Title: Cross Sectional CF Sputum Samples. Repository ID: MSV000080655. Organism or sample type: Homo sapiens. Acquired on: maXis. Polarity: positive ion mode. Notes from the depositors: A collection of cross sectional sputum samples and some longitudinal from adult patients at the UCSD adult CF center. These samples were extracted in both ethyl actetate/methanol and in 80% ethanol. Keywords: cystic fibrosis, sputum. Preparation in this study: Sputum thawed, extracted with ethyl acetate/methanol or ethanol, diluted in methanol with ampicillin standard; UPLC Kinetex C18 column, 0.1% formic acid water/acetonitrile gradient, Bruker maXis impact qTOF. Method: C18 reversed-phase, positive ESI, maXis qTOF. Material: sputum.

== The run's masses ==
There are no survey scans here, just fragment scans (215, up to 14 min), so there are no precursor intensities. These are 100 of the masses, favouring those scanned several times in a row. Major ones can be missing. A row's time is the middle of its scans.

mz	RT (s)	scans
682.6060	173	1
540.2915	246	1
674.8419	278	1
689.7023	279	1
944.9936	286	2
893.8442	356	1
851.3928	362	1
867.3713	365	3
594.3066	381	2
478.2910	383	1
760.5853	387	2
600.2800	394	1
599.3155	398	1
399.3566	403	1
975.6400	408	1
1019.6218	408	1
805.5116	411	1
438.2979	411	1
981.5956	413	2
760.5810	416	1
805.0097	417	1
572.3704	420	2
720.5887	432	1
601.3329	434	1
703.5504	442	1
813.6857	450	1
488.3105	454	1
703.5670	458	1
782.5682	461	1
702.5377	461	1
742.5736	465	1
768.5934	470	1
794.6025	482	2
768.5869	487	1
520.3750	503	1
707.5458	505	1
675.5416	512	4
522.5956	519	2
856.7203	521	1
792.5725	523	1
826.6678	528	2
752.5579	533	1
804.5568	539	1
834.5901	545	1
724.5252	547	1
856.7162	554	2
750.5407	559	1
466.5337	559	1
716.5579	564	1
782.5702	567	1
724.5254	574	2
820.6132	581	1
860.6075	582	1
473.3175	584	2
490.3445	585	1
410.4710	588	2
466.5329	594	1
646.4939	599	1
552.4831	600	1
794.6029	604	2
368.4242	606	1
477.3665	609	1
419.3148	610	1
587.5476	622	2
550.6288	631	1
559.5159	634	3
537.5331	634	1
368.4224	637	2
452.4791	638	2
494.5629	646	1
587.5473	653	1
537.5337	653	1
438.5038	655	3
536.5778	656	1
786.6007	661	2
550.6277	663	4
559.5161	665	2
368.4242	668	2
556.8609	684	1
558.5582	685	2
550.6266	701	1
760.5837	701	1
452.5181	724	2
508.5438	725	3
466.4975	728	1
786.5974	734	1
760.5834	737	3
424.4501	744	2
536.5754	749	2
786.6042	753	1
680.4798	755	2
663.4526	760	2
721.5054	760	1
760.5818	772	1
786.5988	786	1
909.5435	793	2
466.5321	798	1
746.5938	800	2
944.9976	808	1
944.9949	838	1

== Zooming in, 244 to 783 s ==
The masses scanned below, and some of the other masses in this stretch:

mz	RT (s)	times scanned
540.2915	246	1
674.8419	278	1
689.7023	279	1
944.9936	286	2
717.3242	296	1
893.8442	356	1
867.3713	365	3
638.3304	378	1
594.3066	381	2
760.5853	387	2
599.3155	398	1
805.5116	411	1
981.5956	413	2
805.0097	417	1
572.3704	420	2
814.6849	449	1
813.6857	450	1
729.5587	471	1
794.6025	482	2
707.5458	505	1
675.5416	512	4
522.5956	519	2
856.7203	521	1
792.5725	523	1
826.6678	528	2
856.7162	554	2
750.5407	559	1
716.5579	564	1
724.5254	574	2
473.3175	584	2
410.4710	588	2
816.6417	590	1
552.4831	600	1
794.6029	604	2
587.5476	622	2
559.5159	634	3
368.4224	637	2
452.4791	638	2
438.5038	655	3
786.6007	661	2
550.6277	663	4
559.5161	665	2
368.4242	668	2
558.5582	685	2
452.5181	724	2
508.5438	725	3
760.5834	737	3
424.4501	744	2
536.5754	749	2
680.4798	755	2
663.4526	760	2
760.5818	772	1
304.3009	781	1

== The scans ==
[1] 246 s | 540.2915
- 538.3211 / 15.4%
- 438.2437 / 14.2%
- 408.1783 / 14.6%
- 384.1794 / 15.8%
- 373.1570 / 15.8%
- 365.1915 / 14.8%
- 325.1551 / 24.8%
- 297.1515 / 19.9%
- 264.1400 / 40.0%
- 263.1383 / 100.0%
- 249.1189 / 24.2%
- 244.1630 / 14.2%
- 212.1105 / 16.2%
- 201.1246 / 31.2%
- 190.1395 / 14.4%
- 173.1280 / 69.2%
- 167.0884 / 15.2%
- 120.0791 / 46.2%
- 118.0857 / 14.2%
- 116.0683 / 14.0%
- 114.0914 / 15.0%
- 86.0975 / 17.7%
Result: Fragments with one fitting formula: 118.0857 C5H12NO2+, 86.0975 C5H12N+.

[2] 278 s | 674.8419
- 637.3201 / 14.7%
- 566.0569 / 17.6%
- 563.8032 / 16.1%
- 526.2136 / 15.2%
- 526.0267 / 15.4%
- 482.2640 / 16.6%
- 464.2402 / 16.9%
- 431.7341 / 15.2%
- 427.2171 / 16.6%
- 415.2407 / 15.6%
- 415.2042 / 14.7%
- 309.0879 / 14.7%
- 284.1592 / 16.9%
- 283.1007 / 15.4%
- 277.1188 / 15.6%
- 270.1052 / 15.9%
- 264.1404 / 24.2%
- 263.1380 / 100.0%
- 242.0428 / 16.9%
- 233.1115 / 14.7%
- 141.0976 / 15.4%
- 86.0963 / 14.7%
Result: Fragments with one fitting formula: 86.0963 C5H12N+.

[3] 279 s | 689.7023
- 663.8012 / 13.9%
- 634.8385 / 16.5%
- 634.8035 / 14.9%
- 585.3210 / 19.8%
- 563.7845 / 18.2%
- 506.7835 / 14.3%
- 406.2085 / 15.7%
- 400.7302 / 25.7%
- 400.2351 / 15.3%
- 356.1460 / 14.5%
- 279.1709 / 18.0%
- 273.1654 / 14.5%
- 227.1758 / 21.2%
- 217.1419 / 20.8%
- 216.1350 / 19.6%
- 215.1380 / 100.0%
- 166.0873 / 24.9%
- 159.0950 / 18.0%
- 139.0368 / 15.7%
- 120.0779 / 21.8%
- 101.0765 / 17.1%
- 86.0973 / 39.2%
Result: Fragments with one fitting formula: 166.0873 C9H12NO2+, 86.0973 C5H12N+.

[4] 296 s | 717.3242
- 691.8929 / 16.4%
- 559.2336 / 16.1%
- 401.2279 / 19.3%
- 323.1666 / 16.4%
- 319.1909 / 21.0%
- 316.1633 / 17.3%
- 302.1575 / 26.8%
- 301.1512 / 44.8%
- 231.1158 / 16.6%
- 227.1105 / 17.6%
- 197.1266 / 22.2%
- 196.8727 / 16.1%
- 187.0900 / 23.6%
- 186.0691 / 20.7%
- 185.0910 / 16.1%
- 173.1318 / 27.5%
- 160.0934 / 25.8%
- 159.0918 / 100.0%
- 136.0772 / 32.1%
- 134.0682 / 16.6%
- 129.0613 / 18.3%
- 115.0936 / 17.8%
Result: No annotation.

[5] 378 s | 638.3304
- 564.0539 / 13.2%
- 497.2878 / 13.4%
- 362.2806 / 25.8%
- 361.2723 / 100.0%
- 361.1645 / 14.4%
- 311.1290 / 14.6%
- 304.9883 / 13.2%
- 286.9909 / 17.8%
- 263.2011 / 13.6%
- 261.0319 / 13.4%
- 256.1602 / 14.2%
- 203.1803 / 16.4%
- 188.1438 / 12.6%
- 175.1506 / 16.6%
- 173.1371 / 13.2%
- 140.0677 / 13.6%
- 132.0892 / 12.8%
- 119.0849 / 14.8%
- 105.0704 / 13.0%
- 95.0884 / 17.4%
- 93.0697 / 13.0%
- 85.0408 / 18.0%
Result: Ion formula probably C29H53NO12P+. Estimated probability 0.71.
Assigned peaks: 93.0697 C7H9+; 105.0704 C8H9+; 119.0849 C9H11+; 188.1438 C13H18N+; 203.1803 C15H23+; 263.2011 C17H27O2+; 304.9883 C6H10O12P+; 311.1290 C19H19O4+; 361.2723 C23H37O3+; 362.2806 C19H41NO3P+; 497.2878 C23H46O9P+

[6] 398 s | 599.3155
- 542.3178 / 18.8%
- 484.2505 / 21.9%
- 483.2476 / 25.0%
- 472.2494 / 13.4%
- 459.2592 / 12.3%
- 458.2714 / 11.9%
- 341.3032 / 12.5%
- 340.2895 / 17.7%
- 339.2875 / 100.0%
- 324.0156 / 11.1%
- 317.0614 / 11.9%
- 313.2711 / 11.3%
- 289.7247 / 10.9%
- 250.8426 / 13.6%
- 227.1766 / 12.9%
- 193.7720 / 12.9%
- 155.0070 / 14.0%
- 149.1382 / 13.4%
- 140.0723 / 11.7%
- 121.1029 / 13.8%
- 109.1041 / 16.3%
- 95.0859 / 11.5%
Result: Ion formula probably C27H52O12P+. A better scan would help confirm this.

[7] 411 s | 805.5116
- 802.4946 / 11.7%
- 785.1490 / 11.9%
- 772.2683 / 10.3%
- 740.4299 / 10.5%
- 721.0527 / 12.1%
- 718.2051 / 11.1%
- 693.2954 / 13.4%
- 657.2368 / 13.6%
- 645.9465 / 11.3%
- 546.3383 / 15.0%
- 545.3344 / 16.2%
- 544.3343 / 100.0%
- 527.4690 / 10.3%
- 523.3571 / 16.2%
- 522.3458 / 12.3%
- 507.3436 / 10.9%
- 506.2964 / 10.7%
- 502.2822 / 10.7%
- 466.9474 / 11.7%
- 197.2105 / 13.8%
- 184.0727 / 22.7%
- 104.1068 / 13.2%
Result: Ion formula probably C44H79KO8P+. This ion alone may not settle the call.

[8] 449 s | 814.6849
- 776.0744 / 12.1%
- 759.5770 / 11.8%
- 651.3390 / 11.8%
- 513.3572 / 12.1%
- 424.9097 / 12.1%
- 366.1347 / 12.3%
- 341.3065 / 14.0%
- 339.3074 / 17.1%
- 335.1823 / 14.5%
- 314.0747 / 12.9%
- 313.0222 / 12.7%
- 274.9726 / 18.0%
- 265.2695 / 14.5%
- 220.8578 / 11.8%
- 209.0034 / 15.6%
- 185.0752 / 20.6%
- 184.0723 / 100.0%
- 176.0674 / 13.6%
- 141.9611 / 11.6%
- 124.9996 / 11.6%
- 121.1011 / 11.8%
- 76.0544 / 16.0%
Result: Ion formula probably C47H94N2O6P+. What was isolated is the M+1 isotope of that ion.

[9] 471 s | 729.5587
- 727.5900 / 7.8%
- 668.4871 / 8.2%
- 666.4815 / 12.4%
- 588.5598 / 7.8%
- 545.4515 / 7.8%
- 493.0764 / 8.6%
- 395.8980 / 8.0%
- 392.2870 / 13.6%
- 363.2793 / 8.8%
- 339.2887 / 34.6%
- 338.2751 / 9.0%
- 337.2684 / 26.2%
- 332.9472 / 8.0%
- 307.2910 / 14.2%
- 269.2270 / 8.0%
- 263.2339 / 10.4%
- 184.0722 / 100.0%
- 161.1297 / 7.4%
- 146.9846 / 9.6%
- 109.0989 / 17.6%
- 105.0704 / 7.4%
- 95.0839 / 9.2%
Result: Fragments with one fitting formula: 105.0704 C8H9+.

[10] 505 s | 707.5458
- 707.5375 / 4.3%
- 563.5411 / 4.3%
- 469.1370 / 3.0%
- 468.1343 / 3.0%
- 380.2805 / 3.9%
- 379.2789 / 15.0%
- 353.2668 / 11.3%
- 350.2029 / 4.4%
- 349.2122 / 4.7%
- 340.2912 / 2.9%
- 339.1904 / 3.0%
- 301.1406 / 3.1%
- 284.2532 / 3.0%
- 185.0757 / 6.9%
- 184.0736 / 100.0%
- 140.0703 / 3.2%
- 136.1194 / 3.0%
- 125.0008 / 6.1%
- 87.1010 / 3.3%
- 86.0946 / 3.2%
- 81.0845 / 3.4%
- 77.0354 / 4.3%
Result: Tentatively the lipid SM 36:4;O2 (C41H77N2O6P, [M+H-H2O]+). Estimated probability 0.57.
Assigned peaks: 125.0008 C2H6O4P+

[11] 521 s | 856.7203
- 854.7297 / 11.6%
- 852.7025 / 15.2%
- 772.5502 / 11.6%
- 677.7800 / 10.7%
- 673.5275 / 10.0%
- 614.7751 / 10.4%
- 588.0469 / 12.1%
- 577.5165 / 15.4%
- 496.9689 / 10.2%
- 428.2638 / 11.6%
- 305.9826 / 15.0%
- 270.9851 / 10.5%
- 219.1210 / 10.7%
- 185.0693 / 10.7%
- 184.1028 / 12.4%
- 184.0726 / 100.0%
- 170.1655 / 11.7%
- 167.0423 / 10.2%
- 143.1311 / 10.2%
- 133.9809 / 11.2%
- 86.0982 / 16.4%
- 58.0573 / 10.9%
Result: Ion formula probably C50H99NO7P+. A better scan would help confirm this.

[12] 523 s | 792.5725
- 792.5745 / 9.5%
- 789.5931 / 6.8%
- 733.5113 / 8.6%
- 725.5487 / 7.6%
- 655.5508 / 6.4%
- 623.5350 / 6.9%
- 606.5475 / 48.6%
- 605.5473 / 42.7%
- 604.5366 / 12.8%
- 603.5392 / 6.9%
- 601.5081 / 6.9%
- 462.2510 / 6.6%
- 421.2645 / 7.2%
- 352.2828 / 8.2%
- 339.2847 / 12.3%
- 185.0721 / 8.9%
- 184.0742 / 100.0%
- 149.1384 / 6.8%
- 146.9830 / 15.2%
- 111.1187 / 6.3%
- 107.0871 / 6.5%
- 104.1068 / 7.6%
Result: Likely formula C42H82NO10P ([M+H]+, ion C42H83NO10P+). Estimated probability 0.81. Class: Glycerophospholipids.
Assigned peaks: 104.1068 C5H14NO+; 352.2828 C21H38NO3+; 605.5473 C39H73O4+; 606.5475 C38H72NO4+; 623.5350 C35H76O6P+; 655.5508 C39H75O7+; 792.5745 C42H83NO10P+ precursor

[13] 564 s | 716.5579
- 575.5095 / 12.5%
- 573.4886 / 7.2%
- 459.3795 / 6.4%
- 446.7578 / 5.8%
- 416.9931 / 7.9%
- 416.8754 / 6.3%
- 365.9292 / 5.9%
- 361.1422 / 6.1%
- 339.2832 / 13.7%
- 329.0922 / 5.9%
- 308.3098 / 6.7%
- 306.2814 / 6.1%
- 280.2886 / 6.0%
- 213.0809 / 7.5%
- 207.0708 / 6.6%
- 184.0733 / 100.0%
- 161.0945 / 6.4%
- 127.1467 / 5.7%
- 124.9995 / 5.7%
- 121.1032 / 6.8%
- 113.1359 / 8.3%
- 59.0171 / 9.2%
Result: ether phosphatidylcholine; PC O-32:2; C40H78NO7P; [M+H]+.
Assigned peaks: 124.9995 C2H6O4P+; 573.4886 C37H65O4+

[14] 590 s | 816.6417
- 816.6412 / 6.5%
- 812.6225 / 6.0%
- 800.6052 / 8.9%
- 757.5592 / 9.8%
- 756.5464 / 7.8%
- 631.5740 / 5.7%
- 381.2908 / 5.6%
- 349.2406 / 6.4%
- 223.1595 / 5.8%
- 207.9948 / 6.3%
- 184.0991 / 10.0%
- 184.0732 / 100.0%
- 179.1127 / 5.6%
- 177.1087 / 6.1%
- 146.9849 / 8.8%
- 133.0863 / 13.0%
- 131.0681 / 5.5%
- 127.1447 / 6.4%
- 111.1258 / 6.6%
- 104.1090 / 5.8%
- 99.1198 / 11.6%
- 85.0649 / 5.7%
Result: Tentatively the lipid PC 38:1 (C46H90NO8P, [M+H]+). Estimated probability 0.57.
Assigned peaks: 85.0649 C5H9O+; 146.9849 C4H4O4P+; 816.6412 C46H91NO8P+ precursor

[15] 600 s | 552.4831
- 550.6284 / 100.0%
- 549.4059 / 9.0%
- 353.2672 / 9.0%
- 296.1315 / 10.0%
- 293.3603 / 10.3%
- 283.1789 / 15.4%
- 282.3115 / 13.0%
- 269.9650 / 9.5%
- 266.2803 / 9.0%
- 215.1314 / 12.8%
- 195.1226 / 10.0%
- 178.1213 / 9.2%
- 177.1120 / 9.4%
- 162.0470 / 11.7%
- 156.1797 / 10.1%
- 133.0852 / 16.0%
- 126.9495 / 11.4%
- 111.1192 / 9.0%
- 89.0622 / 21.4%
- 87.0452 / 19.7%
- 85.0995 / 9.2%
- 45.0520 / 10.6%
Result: Likely formula C30H62O7 ([M+NH4]+, ion C30H66NO7+). Some main peaks are unassigned, so the spectrum may be mixed.

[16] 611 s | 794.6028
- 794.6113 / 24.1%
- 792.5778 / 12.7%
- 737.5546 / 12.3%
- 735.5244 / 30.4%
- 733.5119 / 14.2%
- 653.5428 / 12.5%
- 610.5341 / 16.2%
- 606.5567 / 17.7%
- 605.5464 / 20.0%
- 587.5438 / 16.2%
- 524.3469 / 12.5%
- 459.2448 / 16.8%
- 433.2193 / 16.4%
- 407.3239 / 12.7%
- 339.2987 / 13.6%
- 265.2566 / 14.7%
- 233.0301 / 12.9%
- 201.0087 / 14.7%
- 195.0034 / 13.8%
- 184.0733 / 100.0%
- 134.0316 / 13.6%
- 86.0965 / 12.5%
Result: ether phosphatidylcholine; PC O-38:5; C46H84NO7P; [M+H]+.
Assigned peaks: 86.0965 C5H12N+; 524.3469 C29H51NO5P+; 605.5464 C39H73O4+; 794.6113 C46H85NO7P+ precursor

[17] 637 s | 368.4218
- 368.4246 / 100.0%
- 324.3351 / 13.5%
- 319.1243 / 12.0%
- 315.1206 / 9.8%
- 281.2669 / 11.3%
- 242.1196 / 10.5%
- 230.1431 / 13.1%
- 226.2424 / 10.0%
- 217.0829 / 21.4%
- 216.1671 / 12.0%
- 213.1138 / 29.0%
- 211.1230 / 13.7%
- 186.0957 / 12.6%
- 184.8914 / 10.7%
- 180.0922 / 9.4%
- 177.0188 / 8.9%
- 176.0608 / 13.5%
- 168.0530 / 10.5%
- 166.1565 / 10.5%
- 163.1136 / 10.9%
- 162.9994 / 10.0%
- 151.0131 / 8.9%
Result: Ion formula probably C25H54N+. A better scan would help confirm this. Some main peaks are unassigned, so the spectrum may be mixed.

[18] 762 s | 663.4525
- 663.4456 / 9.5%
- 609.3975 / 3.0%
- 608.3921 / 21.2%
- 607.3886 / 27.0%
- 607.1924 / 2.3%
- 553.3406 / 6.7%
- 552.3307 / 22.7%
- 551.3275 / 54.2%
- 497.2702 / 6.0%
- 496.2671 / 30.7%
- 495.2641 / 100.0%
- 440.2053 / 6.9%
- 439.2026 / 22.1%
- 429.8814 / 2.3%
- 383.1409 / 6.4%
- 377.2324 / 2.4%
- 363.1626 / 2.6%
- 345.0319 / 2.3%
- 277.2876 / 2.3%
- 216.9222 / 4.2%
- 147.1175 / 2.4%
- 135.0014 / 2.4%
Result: Neutral formula C42H63O4P ([M+H]+); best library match Tris(2,4-di-tert-butylphenyl)phosphate, SMILES CC(C)(C)c1ccc(OP(=O)(Oc2ccc(C(C)(C)C)cc2C(C)(C)C)Oc2ccc(C(C)(C)C)cc2C(C)(C)C)c(C(C)(C)C)c1.
Assigned peaks: 383.1409 C22H24O4P+; 439.2026 C26H32O4P+; 495.2641 C30H40O4P+; 551.3275 C34H48O4P+; 553.3406 C34H50O4P+; 607.3886 C38H56O4P+ loss of C4H8; 663.4456 C42H64O4P+ precursor

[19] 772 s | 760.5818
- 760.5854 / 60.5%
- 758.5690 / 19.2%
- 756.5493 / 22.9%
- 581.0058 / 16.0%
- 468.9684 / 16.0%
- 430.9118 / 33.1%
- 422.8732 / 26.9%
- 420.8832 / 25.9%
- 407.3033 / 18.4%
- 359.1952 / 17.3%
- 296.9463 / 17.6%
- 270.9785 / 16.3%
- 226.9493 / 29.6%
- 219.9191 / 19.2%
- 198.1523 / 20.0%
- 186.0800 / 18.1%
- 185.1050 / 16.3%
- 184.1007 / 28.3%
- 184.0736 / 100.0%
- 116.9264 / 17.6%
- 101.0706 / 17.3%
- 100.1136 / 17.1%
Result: Fragments are those of a phosphatidylcholine. Mass fits PC 34:1, C42H82NO8P, as [M+H]+.
Assigned peaks: 407.3033 C24H41NO4+•; 760.5854 C42H83NO8P+ precursor

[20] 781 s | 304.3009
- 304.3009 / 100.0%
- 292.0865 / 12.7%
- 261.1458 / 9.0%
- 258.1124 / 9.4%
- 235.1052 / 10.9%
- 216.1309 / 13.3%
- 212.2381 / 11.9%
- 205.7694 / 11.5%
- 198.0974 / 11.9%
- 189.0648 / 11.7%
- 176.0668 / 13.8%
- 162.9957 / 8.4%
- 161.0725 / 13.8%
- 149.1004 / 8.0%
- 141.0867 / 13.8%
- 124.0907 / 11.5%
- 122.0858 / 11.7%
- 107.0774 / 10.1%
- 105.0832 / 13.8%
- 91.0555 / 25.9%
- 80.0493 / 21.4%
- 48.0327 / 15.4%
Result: Ion formula probably C21H38N+. A better scan would help confirm this. Some main peaks are unassigned, so the spectrum may be mixed.

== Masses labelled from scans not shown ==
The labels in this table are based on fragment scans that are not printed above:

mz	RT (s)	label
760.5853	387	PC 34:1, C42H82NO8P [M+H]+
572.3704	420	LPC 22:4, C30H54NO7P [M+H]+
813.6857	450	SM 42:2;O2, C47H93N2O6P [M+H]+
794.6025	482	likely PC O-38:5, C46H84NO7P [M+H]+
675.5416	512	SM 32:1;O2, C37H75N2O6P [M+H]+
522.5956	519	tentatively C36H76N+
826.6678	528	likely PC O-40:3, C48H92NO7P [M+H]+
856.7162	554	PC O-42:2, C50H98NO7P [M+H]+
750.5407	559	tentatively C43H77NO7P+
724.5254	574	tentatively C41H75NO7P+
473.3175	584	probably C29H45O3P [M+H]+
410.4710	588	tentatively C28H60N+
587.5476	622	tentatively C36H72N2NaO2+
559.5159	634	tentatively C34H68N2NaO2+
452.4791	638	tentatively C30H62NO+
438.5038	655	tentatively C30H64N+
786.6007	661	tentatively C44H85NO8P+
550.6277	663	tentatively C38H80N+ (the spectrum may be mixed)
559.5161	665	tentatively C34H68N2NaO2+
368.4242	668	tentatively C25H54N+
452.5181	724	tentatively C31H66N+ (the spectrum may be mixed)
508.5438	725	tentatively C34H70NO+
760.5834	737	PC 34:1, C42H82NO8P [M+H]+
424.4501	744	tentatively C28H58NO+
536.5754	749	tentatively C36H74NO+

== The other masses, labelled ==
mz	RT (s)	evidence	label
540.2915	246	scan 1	unknown
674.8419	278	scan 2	unknown
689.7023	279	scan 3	unknown
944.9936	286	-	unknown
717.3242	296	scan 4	unknown
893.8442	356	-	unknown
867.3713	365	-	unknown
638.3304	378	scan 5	tentatively C29H53NO12P+
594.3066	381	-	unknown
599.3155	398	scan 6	tentatively C27H52O12P+
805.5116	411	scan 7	tentatively C44H79KO8P+
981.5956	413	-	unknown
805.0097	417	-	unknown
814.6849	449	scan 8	perhaps an isotope peak of C47H94N2O6P+
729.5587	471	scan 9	unknown
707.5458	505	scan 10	tentatively SM 36:4;O2, C41H77N2O6P [M+H-H2O]+
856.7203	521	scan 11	tentatively C50H99NO7P+
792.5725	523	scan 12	probably C42H82NO10P [M+H]+
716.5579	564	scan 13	PC O-32:2, C40H78NO7P [M+H]+
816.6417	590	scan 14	tentatively PC 38:1, C46H90NO8P [M+H]+
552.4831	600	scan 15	probably C30H62O7 [M+NH4]+ (the spectrum may be mixed)
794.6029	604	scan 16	PC O-38:5, C46H84NO7P [M+H]+
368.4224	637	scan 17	tentatively C25H54N+ (the spectrum may be mixed)
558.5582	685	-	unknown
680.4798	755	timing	probably [M+NH4]+ of the molecule that gives 663.4526 (putatively Tris(2,4-di-tert-butylphenyl)phosphate), usually a lab contaminant
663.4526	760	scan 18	putatively Tris(2,4-di-tert-butylphenyl)phosphate, C42H63O4P [M+H]+, usually a lab contaminant
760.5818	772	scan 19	PC 34:1, C42H82NO8P [M+H]+
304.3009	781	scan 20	tentatively C21H38N+ (the spectrum may be mixed)

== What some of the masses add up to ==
- At 760 s, 2 masses probably come from one molecule, putatively Tris(2,4-di-tert-butylphenyl)phosphate (C42H63O4P), usually a lab contaminant: 663.4526 [M+H]+ and 680.4798 [M+NH4]+.